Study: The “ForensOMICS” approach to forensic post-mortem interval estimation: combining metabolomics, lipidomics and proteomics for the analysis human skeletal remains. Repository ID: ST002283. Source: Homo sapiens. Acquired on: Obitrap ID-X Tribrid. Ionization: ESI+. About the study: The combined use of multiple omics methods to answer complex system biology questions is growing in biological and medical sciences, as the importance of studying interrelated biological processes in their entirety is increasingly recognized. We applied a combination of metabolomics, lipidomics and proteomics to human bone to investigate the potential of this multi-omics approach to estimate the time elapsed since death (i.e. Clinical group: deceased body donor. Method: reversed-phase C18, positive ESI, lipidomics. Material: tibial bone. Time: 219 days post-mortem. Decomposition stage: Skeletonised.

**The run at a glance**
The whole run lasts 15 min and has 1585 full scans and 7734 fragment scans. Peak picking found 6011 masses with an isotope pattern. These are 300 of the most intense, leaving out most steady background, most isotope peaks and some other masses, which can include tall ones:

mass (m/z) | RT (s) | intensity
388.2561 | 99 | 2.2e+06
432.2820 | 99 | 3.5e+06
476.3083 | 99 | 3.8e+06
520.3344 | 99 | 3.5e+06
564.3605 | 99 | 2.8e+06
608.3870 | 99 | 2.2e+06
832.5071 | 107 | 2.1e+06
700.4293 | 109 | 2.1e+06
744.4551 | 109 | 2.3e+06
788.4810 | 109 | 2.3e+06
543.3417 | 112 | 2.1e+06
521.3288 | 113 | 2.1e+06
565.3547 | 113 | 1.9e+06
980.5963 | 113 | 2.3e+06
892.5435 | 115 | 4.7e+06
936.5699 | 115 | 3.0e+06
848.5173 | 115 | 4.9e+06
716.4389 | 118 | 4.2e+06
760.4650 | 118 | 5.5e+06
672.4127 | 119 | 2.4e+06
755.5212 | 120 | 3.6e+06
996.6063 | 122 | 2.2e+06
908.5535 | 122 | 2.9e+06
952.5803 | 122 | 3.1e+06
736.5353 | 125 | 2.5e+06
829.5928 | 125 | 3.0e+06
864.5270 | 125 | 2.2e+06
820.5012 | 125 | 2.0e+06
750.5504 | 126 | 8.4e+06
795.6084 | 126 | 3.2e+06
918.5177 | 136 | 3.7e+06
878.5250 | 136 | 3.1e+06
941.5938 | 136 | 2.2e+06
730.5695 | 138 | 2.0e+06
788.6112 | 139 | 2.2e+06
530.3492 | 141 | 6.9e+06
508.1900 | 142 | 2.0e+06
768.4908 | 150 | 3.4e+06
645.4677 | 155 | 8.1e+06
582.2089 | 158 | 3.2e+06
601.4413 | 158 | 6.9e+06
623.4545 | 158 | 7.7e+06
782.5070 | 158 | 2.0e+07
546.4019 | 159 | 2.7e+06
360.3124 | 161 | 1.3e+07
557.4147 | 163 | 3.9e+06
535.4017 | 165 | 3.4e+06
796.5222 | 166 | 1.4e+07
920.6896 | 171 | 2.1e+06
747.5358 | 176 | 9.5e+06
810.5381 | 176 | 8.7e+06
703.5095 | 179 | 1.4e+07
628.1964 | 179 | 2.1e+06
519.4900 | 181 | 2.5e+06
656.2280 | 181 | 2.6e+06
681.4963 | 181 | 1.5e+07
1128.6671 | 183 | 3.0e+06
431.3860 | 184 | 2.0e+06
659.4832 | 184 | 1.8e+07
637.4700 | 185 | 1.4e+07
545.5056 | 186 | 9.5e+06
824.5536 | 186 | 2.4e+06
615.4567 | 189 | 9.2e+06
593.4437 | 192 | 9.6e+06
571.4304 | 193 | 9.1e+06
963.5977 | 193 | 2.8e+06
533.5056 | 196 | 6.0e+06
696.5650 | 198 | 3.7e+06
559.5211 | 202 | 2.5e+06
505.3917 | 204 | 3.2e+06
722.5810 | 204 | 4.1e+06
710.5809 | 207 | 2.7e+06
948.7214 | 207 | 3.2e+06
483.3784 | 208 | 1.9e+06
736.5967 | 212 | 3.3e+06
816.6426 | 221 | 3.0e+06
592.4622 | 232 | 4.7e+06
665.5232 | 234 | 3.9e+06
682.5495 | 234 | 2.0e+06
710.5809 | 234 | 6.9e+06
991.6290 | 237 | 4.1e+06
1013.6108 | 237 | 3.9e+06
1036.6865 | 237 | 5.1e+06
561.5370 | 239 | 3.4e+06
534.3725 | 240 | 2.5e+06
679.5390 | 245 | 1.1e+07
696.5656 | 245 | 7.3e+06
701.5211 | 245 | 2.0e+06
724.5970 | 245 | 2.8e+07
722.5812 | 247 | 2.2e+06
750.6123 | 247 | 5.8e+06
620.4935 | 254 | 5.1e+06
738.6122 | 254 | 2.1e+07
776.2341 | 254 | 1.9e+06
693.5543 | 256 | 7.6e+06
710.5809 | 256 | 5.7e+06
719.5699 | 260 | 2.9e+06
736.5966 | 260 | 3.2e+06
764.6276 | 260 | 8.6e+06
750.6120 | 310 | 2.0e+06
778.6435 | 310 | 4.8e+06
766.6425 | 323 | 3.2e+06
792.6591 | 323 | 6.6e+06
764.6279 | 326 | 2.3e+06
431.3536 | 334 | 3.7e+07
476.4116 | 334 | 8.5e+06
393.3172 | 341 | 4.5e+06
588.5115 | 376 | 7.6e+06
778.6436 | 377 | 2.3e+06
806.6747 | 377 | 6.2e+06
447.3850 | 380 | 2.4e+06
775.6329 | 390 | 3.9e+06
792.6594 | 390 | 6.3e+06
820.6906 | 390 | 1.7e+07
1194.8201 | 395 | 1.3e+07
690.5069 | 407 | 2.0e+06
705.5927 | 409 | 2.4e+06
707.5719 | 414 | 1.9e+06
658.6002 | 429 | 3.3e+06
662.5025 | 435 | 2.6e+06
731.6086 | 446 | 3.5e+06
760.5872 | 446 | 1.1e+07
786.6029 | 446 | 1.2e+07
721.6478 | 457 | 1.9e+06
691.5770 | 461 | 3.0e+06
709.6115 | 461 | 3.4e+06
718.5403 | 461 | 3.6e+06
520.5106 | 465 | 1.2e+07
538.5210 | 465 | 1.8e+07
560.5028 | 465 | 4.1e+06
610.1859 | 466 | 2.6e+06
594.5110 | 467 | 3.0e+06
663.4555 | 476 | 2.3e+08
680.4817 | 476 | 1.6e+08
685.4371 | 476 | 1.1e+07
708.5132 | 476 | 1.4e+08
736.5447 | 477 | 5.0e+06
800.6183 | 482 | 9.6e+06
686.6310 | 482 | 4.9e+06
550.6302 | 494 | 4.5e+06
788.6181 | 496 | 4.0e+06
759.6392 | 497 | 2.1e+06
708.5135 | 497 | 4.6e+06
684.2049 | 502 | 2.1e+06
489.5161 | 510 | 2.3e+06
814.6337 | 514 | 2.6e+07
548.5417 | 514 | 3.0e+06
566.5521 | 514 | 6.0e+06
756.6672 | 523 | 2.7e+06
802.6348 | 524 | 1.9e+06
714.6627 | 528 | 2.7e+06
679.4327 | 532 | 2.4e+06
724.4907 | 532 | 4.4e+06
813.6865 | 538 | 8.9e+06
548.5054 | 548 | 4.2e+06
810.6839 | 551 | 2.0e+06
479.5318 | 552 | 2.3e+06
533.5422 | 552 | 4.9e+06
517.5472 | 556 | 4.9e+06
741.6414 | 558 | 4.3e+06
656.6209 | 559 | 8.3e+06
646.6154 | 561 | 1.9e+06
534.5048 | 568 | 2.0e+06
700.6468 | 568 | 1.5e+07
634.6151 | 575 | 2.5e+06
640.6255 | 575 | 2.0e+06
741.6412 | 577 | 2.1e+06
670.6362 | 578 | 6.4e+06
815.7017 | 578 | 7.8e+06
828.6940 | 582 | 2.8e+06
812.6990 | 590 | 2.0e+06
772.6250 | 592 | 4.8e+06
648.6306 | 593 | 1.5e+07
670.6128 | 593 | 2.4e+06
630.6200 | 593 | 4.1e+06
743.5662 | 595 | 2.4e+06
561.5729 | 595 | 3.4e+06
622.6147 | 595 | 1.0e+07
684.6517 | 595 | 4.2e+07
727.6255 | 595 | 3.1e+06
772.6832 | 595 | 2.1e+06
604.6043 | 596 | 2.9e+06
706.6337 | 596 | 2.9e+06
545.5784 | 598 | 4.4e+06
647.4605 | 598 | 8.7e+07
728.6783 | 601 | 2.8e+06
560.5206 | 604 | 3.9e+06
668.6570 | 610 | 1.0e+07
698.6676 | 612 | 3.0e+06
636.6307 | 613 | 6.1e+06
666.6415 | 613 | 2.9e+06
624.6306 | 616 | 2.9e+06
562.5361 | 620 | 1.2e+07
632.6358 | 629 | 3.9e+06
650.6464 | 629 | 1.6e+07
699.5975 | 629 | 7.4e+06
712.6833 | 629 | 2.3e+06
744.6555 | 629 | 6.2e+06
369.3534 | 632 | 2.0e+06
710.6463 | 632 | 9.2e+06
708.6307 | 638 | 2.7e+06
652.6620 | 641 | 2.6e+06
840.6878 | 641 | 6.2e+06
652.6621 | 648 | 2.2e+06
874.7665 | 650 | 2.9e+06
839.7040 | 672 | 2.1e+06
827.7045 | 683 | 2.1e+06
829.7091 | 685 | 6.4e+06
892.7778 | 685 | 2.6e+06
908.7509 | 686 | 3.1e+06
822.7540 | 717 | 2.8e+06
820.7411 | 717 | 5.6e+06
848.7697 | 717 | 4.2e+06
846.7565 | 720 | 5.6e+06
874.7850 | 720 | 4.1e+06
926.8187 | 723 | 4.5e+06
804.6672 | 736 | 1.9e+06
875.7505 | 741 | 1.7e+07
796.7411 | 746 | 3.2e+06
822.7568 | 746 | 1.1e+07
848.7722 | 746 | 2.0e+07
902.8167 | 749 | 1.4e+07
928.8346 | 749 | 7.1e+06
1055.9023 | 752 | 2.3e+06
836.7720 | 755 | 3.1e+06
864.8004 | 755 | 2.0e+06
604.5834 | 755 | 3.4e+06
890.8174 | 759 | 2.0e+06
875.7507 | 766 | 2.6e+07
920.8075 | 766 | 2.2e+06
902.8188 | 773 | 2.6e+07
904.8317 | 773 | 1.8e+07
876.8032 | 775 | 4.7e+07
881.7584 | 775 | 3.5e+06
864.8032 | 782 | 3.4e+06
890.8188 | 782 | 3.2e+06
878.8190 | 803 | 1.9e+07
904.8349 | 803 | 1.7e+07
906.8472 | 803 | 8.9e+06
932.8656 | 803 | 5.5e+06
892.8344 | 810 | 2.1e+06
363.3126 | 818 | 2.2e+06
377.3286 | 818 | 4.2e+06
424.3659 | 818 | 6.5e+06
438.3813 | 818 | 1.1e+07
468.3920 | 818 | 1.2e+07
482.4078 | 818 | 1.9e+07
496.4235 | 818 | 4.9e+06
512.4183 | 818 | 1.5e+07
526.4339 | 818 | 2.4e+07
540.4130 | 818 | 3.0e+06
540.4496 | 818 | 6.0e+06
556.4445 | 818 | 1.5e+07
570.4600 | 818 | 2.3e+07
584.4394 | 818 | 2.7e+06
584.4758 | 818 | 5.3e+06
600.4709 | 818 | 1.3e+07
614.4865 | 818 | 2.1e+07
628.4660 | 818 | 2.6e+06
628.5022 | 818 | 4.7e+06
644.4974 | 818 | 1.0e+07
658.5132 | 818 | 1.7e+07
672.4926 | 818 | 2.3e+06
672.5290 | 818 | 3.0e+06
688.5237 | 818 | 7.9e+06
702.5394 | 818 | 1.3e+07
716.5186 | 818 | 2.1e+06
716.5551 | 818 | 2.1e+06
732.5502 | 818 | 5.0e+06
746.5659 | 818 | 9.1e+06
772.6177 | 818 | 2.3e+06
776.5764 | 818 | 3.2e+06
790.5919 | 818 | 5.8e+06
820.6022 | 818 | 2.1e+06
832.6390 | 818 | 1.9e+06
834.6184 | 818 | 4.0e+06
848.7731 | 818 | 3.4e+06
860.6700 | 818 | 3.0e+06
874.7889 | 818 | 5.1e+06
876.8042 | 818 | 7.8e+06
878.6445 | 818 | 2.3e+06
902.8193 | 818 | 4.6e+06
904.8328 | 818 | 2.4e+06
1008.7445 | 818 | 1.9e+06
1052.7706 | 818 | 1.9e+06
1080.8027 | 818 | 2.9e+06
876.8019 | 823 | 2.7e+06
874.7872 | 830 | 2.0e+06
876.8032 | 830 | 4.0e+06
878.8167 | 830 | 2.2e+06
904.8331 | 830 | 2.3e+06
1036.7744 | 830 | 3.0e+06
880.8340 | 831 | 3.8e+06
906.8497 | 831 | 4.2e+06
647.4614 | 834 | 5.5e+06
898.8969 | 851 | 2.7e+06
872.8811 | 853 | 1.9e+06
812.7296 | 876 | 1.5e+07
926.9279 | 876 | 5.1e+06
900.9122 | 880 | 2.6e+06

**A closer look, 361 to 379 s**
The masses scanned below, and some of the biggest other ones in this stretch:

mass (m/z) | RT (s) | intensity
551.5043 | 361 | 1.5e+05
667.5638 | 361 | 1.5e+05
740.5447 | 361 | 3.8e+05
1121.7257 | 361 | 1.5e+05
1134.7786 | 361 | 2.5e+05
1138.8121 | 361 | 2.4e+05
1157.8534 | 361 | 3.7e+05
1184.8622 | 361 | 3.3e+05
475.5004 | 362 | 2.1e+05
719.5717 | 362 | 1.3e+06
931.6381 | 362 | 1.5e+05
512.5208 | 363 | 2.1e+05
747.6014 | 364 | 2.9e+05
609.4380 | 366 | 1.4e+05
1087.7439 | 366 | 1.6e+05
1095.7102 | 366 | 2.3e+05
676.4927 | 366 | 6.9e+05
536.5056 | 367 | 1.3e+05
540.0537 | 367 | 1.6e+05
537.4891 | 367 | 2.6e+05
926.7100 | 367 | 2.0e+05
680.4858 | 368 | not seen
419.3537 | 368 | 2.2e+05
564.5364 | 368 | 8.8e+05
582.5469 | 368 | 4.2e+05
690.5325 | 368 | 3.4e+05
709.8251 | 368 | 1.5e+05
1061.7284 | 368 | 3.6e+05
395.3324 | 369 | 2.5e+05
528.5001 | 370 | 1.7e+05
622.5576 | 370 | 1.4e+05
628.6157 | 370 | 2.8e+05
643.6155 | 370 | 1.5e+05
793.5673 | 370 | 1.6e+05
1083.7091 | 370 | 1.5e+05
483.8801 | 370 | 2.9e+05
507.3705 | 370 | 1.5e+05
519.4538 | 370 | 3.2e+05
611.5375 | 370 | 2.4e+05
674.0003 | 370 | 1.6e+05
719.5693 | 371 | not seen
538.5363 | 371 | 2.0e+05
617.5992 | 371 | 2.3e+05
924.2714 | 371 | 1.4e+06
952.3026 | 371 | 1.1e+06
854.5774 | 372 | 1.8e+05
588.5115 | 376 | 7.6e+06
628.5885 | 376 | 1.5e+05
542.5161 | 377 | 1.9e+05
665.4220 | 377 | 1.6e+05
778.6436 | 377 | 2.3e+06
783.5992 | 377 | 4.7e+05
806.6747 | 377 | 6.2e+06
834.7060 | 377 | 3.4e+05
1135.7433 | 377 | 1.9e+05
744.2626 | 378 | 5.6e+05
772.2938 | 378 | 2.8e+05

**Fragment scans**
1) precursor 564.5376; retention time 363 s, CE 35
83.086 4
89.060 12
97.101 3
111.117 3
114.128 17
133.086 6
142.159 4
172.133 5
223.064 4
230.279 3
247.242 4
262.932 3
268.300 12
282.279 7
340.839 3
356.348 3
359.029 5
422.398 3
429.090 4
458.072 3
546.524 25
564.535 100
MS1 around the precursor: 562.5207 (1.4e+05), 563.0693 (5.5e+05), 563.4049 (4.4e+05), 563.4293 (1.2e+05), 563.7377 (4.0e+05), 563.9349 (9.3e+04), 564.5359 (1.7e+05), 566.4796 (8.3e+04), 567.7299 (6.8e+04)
Ion formula C36H70NO3+; adduct and structure open. Estimated probability 0.99.
Assigned peaks: m/z 83.086 C6H11+; m/z 97.101 C7H13+; m/z 111.117 C8H15+; m/z 114.128 C7H16N+; m/z 142.159 C9H20N+; m/z 172.133 C9H18NO2+; m/z 247.242 C18H31+; m/z 268.300 C18H38N+; m/z 282.279 C18H36NO+; m/z 546.524 C36H68NO2+; m/z 564.535 C36H70NO3+ precursor

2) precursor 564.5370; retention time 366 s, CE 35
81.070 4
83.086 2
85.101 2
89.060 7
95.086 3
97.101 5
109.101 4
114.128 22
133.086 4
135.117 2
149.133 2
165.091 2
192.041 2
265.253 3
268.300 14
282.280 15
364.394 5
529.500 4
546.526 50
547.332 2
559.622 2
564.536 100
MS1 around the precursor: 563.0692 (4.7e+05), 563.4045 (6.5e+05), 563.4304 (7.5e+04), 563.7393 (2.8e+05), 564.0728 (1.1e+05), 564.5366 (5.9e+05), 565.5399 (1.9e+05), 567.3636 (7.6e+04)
Ion formula C36H70NO3+; adduct and structure open. Estimated probability 0.99.
Assigned peaks: m/z 81.070 C6H9+; m/z 83.086 C6H11+; m/z 85.101 C6H13+; m/z 95.086 C7H11+; m/z 97.101 C7H13+; m/z 109.101 C8H13+; m/z 114.128 C7H16N+; m/z 135.117 C10H15+; m/z 265.253 C18H33O+; m/z 268.300 C18H38N+; m/z 282.280 C18H36NO+; m/z 364.394 C25H50N+; m/z 546.526 C36H68NO2+; m/z 564.536 C36H70NO3+ precursor

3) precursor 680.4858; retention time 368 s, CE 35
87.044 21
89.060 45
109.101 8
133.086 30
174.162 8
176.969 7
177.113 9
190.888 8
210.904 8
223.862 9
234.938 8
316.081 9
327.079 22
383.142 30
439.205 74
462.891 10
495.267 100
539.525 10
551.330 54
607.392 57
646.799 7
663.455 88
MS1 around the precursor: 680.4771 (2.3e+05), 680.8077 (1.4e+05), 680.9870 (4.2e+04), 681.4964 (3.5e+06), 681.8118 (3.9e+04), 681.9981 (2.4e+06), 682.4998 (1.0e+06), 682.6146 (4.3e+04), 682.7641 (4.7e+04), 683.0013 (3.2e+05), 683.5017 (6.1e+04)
Small ions: 109.101 C8H13+, 89.060 C4H9O2+, 87.044 C4H7O2+. Commonly read as 89.060 (polyethylene glycol unit), though other structures fit. No formula scored well. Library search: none.

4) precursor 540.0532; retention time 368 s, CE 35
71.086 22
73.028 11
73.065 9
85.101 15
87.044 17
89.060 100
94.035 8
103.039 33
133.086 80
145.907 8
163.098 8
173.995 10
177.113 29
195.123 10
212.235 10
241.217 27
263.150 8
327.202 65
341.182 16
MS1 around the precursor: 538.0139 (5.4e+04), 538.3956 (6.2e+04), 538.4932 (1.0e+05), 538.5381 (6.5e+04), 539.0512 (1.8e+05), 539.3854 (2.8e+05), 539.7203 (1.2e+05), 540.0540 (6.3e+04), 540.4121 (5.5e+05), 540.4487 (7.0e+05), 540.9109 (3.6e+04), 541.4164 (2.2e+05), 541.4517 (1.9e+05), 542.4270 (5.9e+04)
Small ions: 163.098 C8H11N4+, 103.039 C4H7O3+, 89.060 C4H9O2+, 87.044 C4H7O2+, 85.101 C6H13+, 73.065 C4H9O+, 73.028 C3H5O2+, 71.086 C5H11+. Commonly read as 89.060 (polyethylene glycol unit), though other structures fit. No formula scored well. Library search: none. The spectrum may be mixed.

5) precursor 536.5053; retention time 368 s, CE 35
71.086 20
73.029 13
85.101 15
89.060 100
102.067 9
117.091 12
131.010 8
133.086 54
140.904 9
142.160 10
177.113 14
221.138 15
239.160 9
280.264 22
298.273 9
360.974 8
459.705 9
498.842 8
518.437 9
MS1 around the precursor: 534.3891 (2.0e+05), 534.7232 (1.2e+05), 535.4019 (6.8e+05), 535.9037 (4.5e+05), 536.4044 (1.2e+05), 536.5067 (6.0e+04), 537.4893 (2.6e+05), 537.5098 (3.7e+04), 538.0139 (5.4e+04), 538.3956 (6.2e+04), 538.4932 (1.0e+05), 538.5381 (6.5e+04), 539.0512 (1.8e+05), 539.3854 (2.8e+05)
Small ions: 142.160 C9H20N+, 117.091 C6H13O2+, 89.060 C4H9O2+, 85.101 C6H13+, 73.029 C3H5O2+, 71.086 C5H11+. Commonly read as 89.060 (polyethylene glycol unit), though other structures fit. No formula scored well. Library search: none. The spectrum may be mixed.

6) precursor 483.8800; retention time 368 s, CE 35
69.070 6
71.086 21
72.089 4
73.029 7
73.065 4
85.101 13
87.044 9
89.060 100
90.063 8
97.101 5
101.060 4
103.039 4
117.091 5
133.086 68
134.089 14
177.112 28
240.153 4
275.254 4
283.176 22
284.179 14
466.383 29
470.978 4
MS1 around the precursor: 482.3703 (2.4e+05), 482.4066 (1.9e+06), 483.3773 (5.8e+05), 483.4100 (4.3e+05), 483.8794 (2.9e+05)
Small ions: 117.091 C6H13O2+, 89.060 C4H9O2+, 87.044 C4H7O2+, 85.101 C6H13+, 73.029 C3H5O2+, 71.086 C5H11+, 69.070 C5H9+. Commonly read as 89.060 (polyethylene glycol unit), though other structures fit. No formula scored well. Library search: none. The spectrum may be mixed.

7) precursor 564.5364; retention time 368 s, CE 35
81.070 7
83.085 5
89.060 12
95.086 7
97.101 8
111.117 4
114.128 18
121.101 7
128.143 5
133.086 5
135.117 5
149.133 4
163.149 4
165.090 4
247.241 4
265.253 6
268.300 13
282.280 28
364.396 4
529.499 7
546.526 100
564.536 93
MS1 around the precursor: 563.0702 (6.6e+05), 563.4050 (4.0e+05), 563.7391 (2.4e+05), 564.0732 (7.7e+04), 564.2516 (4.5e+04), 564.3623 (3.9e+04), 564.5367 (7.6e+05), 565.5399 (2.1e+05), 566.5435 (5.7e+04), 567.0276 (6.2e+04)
Ion formula C36H70NO3+; adduct and structure open. Estimated probability 0.99.
Assigned peaks: m/z 81.070 C6H9+; m/z 83.085 C6H11+; m/z 95.086 C7H11+; m/z 97.101 C7H13+; m/z 111.117 C8H15+; m/z 114.128 C7H16N+; m/z 121.101 C9H13+; m/z 128.143 C8H18N+; m/z 135.117 C10H15+; m/z 163.149 C12H19+; m/z 165.090 C10H13O2+; m/z 265.253 C18H33O+; m/z 268.300 C18H38N+; m/z 282.280 C18H36NO+; m/z 529.499 C36H65O2+; m/z 546.526 C36H68NO2+; m/z 564.536 C36H70NO3+ precursor

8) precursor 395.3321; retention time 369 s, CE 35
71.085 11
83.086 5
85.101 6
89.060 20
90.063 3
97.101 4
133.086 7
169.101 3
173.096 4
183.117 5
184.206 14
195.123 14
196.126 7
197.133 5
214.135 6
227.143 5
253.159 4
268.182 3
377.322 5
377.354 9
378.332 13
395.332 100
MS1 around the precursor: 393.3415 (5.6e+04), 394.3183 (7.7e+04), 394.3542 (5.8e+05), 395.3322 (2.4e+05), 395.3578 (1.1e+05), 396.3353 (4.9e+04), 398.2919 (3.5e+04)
Ion formula probably C28H43O+. The call may need more than this one scan.

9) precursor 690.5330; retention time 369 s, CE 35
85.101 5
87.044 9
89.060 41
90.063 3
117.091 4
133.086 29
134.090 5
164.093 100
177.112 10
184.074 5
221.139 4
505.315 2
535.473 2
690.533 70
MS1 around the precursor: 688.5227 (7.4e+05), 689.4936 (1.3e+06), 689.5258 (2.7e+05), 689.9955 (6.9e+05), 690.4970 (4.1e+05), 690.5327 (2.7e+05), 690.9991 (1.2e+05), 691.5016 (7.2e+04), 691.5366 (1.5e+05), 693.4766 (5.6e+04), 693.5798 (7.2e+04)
Ion formula probably C41H72NO7+. Another ion of the same compound would help confirm this. The spectrum may be mixed.

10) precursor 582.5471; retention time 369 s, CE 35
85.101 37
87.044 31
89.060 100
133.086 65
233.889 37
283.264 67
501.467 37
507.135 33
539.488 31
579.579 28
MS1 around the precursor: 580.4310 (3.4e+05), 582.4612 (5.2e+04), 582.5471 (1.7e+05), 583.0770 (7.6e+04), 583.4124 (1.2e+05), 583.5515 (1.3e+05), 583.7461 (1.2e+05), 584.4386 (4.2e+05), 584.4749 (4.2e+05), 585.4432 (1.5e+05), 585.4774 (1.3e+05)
Ion formula probably C36H72NO4+. Estimated probability 0.83.
Assigned peaks: m/z 85.101 C6H13+; m/z 87.044 C4H7O2+; m/z 283.264 C18H35O2+; m/z 501.467 C34H61O2+

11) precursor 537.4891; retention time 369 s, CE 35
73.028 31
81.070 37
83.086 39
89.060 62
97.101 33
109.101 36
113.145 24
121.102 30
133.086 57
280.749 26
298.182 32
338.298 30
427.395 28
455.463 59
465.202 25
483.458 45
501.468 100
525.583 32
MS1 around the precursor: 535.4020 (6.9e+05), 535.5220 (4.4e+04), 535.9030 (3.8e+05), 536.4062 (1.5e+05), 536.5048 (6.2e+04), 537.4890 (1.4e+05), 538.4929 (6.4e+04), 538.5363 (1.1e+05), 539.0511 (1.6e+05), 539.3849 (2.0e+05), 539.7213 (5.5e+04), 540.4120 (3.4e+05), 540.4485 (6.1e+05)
Ion formula C34H65O4+; adduct and structure open. Estimated probability 0.92.
Assigned peaks: m/z 73.028 C3H5O2+; m/z 81.070 C6H9+; m/z 83.086 C6H11+; m/z 97.101 C7H13+; m/z 109.101 C8H13+; m/z 121.102 C9H13+; m/z 501.468 C34H61O2+

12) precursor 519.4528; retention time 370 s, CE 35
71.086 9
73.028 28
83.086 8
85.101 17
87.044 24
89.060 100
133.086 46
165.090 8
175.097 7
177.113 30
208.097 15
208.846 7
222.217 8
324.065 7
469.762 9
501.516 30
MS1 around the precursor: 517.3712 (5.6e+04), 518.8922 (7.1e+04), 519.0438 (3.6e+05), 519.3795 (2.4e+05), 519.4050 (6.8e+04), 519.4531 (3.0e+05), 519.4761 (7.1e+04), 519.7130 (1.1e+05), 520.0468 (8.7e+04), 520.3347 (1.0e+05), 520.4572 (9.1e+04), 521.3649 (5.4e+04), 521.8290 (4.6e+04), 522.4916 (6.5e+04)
Small ions: 89.060 C4H9O2+, 87.044 C4H7O2+, 85.101 C6H13+, 83.086 C6H11+, 73.028 C3H5O2+, 71.086 C5H11+. Commonly read as 89.060 (polyethylene glycol unit), though other structures fit. No formula scored well. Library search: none. The spectrum may be mixed.

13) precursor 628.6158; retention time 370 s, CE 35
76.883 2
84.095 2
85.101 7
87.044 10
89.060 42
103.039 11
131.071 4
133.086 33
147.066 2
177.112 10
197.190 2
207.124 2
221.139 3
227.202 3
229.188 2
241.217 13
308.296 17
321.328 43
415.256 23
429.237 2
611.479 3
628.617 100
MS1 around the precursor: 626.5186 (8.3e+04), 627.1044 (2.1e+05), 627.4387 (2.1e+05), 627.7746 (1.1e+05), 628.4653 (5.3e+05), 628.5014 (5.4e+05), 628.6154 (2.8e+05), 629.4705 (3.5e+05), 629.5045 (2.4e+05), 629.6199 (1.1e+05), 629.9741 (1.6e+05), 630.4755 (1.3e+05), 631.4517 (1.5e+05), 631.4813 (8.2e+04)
Ion formula probably C41H78N3O+. A better scan would help confirm this. The spectrum may be mixed.

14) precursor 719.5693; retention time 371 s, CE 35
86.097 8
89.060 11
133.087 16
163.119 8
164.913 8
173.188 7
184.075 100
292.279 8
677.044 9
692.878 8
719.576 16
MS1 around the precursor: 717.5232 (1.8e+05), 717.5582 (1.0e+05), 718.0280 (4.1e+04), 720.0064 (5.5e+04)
Likely the lipid SM 34:1;O3 (C39H79N2O7P, [M+H]+). A better scan would help confirm this. Estimated probability 0.71.
Assigned peaks: m/z 86.097 C5H12N+; m/z 184.075 C12H10NO+; m/z 719.576 C39H80N2O7P+ precursor

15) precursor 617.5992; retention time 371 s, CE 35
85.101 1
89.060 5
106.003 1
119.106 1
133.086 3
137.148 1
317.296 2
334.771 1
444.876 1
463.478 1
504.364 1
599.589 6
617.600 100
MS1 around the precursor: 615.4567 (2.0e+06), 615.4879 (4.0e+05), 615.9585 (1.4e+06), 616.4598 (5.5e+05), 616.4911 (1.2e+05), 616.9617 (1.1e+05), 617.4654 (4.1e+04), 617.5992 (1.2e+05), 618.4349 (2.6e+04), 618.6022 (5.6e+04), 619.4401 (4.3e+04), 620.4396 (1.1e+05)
Losses from the precursor: H2O to 599.589. Small ions: 89.060 C4H9O2+, 85.101 C6H13+. Commonly read as 89.060 (polyethylene glycol unit), though other structures fit. No formula scored well. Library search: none. The spectrum may be mixed.

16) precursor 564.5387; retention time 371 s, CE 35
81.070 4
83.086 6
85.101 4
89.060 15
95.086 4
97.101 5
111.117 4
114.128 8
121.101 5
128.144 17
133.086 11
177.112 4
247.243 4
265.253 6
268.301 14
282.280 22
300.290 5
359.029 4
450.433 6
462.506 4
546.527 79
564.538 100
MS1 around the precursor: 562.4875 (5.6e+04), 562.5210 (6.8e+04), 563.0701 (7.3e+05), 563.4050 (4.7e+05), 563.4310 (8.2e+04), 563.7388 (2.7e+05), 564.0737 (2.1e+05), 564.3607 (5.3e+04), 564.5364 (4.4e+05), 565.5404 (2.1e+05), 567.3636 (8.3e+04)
Ion formula C36H70NO3+; adduct and structure open. Estimated probability 0.99.
Assigned peaks: m/z 81.070 C6H9+; m/z 83.086 C6H11+; m/z 85.101 C6H13+; m/z 95.086 C7H11+; m/z 97.101 C7H13+; m/z 111.117 C8H15+; m/z 114.128 C7H16N+; m/z 121.101 C9H13+; m/z 128.144 C8H18N+; m/z 247.243 C18H31+; m/z 265.253 C18H33O+; m/z 282.280 C18H36NO+; m/z 300.290 C18H38NO2+; m/z 546.527 C36H68NO2+; m/z 564.538 C36H70NO3+ precursor

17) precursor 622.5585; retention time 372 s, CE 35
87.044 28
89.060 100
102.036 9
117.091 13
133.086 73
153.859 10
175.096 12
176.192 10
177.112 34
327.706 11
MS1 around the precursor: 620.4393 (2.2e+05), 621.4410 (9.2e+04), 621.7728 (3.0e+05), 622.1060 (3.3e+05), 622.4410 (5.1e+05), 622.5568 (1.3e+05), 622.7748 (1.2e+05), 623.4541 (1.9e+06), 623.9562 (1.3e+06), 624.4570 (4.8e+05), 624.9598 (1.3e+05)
Small ions: 117.091 C6H13O2+, 89.060 C4H9O2+, 87.044 C4H7O2+. Commonly read as 89.060 (polyethylene glycol unit), though other structures fit. No formula scored well. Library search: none. The spectrum may be mixed.

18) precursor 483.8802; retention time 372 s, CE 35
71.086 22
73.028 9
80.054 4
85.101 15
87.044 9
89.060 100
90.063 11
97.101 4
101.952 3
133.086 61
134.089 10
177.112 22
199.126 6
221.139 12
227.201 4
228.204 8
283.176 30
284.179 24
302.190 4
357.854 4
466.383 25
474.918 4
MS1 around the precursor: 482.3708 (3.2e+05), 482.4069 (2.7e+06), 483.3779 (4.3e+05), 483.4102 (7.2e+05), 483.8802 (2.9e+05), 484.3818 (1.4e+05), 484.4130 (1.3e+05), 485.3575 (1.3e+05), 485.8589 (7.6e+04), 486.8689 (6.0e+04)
Small ions: 89.060 C4H9O2+, 87.044 C4H7O2+, 85.101 C6H13+, 73.028 C3H5O2+, 71.086 C5H11+. Commonly read as 89.060 (polyethylene glycol unit), though other structures fit. No formula scored well. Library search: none. The spectrum may be mixed.

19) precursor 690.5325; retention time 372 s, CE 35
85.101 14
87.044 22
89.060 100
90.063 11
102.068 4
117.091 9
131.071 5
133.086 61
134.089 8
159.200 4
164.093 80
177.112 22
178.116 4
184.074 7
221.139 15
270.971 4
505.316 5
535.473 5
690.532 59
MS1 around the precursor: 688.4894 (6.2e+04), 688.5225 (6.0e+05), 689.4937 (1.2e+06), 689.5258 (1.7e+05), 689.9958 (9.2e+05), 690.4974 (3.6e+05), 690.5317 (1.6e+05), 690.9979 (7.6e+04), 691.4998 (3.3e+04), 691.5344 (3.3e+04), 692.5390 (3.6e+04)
Ion formula probably C41H72NO7+. Another ion of the same compound would help confirm this. Estimated probability 0.65. The spectrum may be mixed.
Assigned peaks: m/z 85.101 C6H13+; m/z 87.044 C4H7O2+; m/z 117.091 C6H13O2+; m/z 131.071 C6H11O3+; m/z 505.316 C29H45O7+; m/z 535.473 C34H63O4+; m/z 690.532 C41H72NO7+ precursor

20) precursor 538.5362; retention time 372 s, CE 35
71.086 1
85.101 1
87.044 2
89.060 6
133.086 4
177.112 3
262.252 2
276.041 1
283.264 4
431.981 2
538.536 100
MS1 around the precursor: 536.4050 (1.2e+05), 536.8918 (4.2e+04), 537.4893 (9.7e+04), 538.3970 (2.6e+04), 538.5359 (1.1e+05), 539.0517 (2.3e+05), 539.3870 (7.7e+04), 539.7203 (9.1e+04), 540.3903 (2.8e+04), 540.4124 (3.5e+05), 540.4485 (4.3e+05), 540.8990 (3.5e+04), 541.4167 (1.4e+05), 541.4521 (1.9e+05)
Small ions: 89.060 C4H9O2+, 87.044 C4H7O2+, 85.101 C6H13+, 71.086 C5H11+. Commonly read as 89.060 (polyethylene glycol unit), though other structures fit. No formula scored well. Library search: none. The spectrum may be mixed.

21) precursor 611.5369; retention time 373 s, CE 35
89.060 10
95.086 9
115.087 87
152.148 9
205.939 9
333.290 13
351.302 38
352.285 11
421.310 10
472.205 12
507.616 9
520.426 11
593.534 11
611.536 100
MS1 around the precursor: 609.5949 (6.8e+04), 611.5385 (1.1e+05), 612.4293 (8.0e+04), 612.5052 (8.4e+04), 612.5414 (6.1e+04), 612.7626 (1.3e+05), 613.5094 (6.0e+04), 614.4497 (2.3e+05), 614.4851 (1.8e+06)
Ion formula probably C36H71N2O5+. Estimated probability 0.75. Class: Carboxylic acids and derivatives.
Assigned peaks: m/z 95.086 C7H11+; m/z 115.087 C5H11N2O+; m/z 333.290 C21H37N2O+; m/z 352.285 C21H38NO3+; m/z 611.536 C36H71N2O5+ precursor
Chance of each structure for C36H70N2O5 [M+H]+: 0.10 5-amino-2-(7-henicosanoyloxydecanoylamino)pentanoic acid, CCCCCCCCCCCCCCCCCCCCC(=O)OC(CCC)CCCCCC(=O)NC(CCCN)C(=O)O; 0.08 5-amino-2-(9-decanoyloxyhenicosanoylamino)pentanoic acid, CCCCCCCCCCCCC(CCCCCCCC(=O)NC(CCCN)C(=O)O)OC(=O)CCCCCCCCC; 0.06 5-amino-2-(9-undecanoyloxyicosanoylamino)pentanoic acid, CCCCCCCCCCCC(CCCCCCCC(=O)NC(CCCN)C(=O)O)OC(=O)CCCCCCCCCC; 0.05 5-amino-2-(9-dodecanoyloxynonadecanoylamino)pentanoic acid, CCCCCCCCCCCC(=O)OC(CCCCCCCCCC)CCCCCCCC(=O)NC(CCCN)C(=O)O; 0.04 CCCCCCCCCCCCCCCC(=O)OC(CCCCCCC)CCCCCCC(=O)NC(CCCN)C(=O)O; 0.67 something else

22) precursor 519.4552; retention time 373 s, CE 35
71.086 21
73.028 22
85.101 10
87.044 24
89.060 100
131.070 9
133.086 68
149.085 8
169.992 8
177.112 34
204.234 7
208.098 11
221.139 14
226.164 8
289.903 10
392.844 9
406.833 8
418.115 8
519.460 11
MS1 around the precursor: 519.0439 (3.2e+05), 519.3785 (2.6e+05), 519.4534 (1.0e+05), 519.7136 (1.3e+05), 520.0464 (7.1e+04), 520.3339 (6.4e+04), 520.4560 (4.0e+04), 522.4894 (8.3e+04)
Small ions: 131.070 C6H11O3+, 89.060 C4H9O2+, 87.044 C4H7O2+, 85.101 C6H13+, 73.028 C3H5O2+, 71.086 C5H11+. Commonly read as 89.060 (polyethylene glycol unit), though other structures fit. No formula scored well. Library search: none. The spectrum may be mixed.

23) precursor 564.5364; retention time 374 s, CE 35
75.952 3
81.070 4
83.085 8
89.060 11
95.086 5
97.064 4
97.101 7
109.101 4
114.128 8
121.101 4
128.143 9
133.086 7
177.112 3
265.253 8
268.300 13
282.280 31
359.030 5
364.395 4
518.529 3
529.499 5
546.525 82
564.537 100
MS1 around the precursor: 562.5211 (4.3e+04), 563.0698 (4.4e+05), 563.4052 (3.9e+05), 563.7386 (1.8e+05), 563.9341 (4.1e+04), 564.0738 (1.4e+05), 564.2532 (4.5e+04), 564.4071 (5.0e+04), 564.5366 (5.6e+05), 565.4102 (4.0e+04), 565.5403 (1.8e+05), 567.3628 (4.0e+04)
Ion formula C36H70NO3+; adduct and structure open. Estimated probability 0.99.
Assigned peaks: m/z 81.070 C6H9+; m/z 83.085 C6H11+; m/z 95.086 C7H11+; m/z 97.064 C6H9O+; m/z 97.101 C7H13+; m/z 109.101 C8H13+; m/z 114.128 C7H16N+; m/z 121.101 C9H13+; m/z 128.143 C8H18N+; m/z 265.253 C18H33O+; m/z 268.300 C18H38N+; m/z 282.280 C18H36NO+; m/z 364.395 C25H50N+; m/z 518.529 C35H68NO+; m/z 529.499 C36H65O2+; m/z 546.525 C36H68NO2+; m/z 564.537 C36H70NO3+ precursor

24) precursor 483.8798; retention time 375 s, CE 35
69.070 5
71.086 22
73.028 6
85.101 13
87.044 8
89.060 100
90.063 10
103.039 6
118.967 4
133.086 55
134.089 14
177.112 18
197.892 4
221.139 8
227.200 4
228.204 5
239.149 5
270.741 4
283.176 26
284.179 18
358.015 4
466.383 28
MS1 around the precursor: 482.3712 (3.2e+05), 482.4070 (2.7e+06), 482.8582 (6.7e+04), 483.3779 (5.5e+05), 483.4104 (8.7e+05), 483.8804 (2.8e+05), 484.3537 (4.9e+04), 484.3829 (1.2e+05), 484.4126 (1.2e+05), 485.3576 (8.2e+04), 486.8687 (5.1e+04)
Small ions: 103.039 C4H7O3+, 89.060 C4H9O2+, 87.044 C4H7O2+, 85.101 C6H13+, 73.028 C3H5O2+, 71.086 C5H11+. Commonly read as 89.060 (polyethylene glycol unit), though other structures fit. No formula scored well. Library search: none. The spectrum may be mixed.

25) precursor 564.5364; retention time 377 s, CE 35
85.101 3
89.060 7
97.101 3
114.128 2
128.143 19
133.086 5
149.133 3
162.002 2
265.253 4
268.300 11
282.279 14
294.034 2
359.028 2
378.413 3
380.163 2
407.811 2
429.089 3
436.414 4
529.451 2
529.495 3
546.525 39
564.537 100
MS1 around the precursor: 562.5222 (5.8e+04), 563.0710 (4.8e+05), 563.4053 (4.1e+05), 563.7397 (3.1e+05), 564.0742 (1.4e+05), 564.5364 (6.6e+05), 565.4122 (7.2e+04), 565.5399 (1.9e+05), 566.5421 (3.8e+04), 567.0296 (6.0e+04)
Ion formula C36H70NO3+; adduct and structure open. Estimated probability 0.99.
Assigned peaks: m/z 85.101 C6H13+; m/z 97.101 C7H13+; m/z 114.128 C7H16N+; m/z 128.143 C8H18N+; m/z 149.133 C11H17+; m/z 265.253 C18H33O+; m/z 268.300 C18H38N+; m/z 282.279 C18H36NO+; m/z 436.414 C28H54NO2+; m/z 546.525 C36H68NO2+; m/z 564.537 C36H70NO3+ precursor

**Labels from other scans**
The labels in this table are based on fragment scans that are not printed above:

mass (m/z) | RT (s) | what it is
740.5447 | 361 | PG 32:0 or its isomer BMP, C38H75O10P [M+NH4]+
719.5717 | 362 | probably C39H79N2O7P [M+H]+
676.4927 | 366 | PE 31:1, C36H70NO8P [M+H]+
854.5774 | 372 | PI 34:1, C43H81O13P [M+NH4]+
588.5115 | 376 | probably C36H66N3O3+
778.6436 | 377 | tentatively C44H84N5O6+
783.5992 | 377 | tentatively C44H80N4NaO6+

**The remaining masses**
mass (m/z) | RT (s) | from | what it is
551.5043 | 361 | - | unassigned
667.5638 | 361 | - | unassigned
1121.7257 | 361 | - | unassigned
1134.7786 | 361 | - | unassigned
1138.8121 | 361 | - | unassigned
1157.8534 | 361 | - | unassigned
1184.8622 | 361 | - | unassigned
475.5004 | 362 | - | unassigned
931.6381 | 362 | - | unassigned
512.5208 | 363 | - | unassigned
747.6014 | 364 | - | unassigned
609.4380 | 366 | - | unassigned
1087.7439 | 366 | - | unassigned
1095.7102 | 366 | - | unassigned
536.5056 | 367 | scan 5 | unassigned
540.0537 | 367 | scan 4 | unassigned
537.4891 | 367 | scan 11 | C34H65O4+
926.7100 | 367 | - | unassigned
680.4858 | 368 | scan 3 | unassigned
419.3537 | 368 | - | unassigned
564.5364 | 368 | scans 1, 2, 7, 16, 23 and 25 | C36H70NO3+
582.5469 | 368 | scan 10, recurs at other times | tentatively C36H72NO4+ (perhaps background, or a peak's tail)
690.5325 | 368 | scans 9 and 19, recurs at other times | tentatively C41H72NO7+ (the spectrum may be mixed) (perhaps background, or a peak's tail)
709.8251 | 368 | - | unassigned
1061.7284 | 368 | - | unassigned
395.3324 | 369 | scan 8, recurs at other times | tentatively C28H43O+ (perhaps background, or a peak's tail)
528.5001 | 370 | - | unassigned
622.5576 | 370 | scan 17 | unassigned
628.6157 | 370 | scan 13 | tentatively C41H78N3O+ (the spectrum may be mixed)
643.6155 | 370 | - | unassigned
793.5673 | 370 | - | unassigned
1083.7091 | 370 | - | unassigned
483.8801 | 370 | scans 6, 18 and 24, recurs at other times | unassigned (perhaps background, or a peak's tail)
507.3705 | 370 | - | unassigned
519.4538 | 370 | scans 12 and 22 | unassigned
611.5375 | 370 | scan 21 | tentatively C36H71N2O5+
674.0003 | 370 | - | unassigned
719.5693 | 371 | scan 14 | likely SM 34:1;O3, C39H79N2O7P [M+H]+ (not in the survey scan, so doubtful)
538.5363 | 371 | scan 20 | unassigned
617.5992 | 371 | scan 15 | unassigned
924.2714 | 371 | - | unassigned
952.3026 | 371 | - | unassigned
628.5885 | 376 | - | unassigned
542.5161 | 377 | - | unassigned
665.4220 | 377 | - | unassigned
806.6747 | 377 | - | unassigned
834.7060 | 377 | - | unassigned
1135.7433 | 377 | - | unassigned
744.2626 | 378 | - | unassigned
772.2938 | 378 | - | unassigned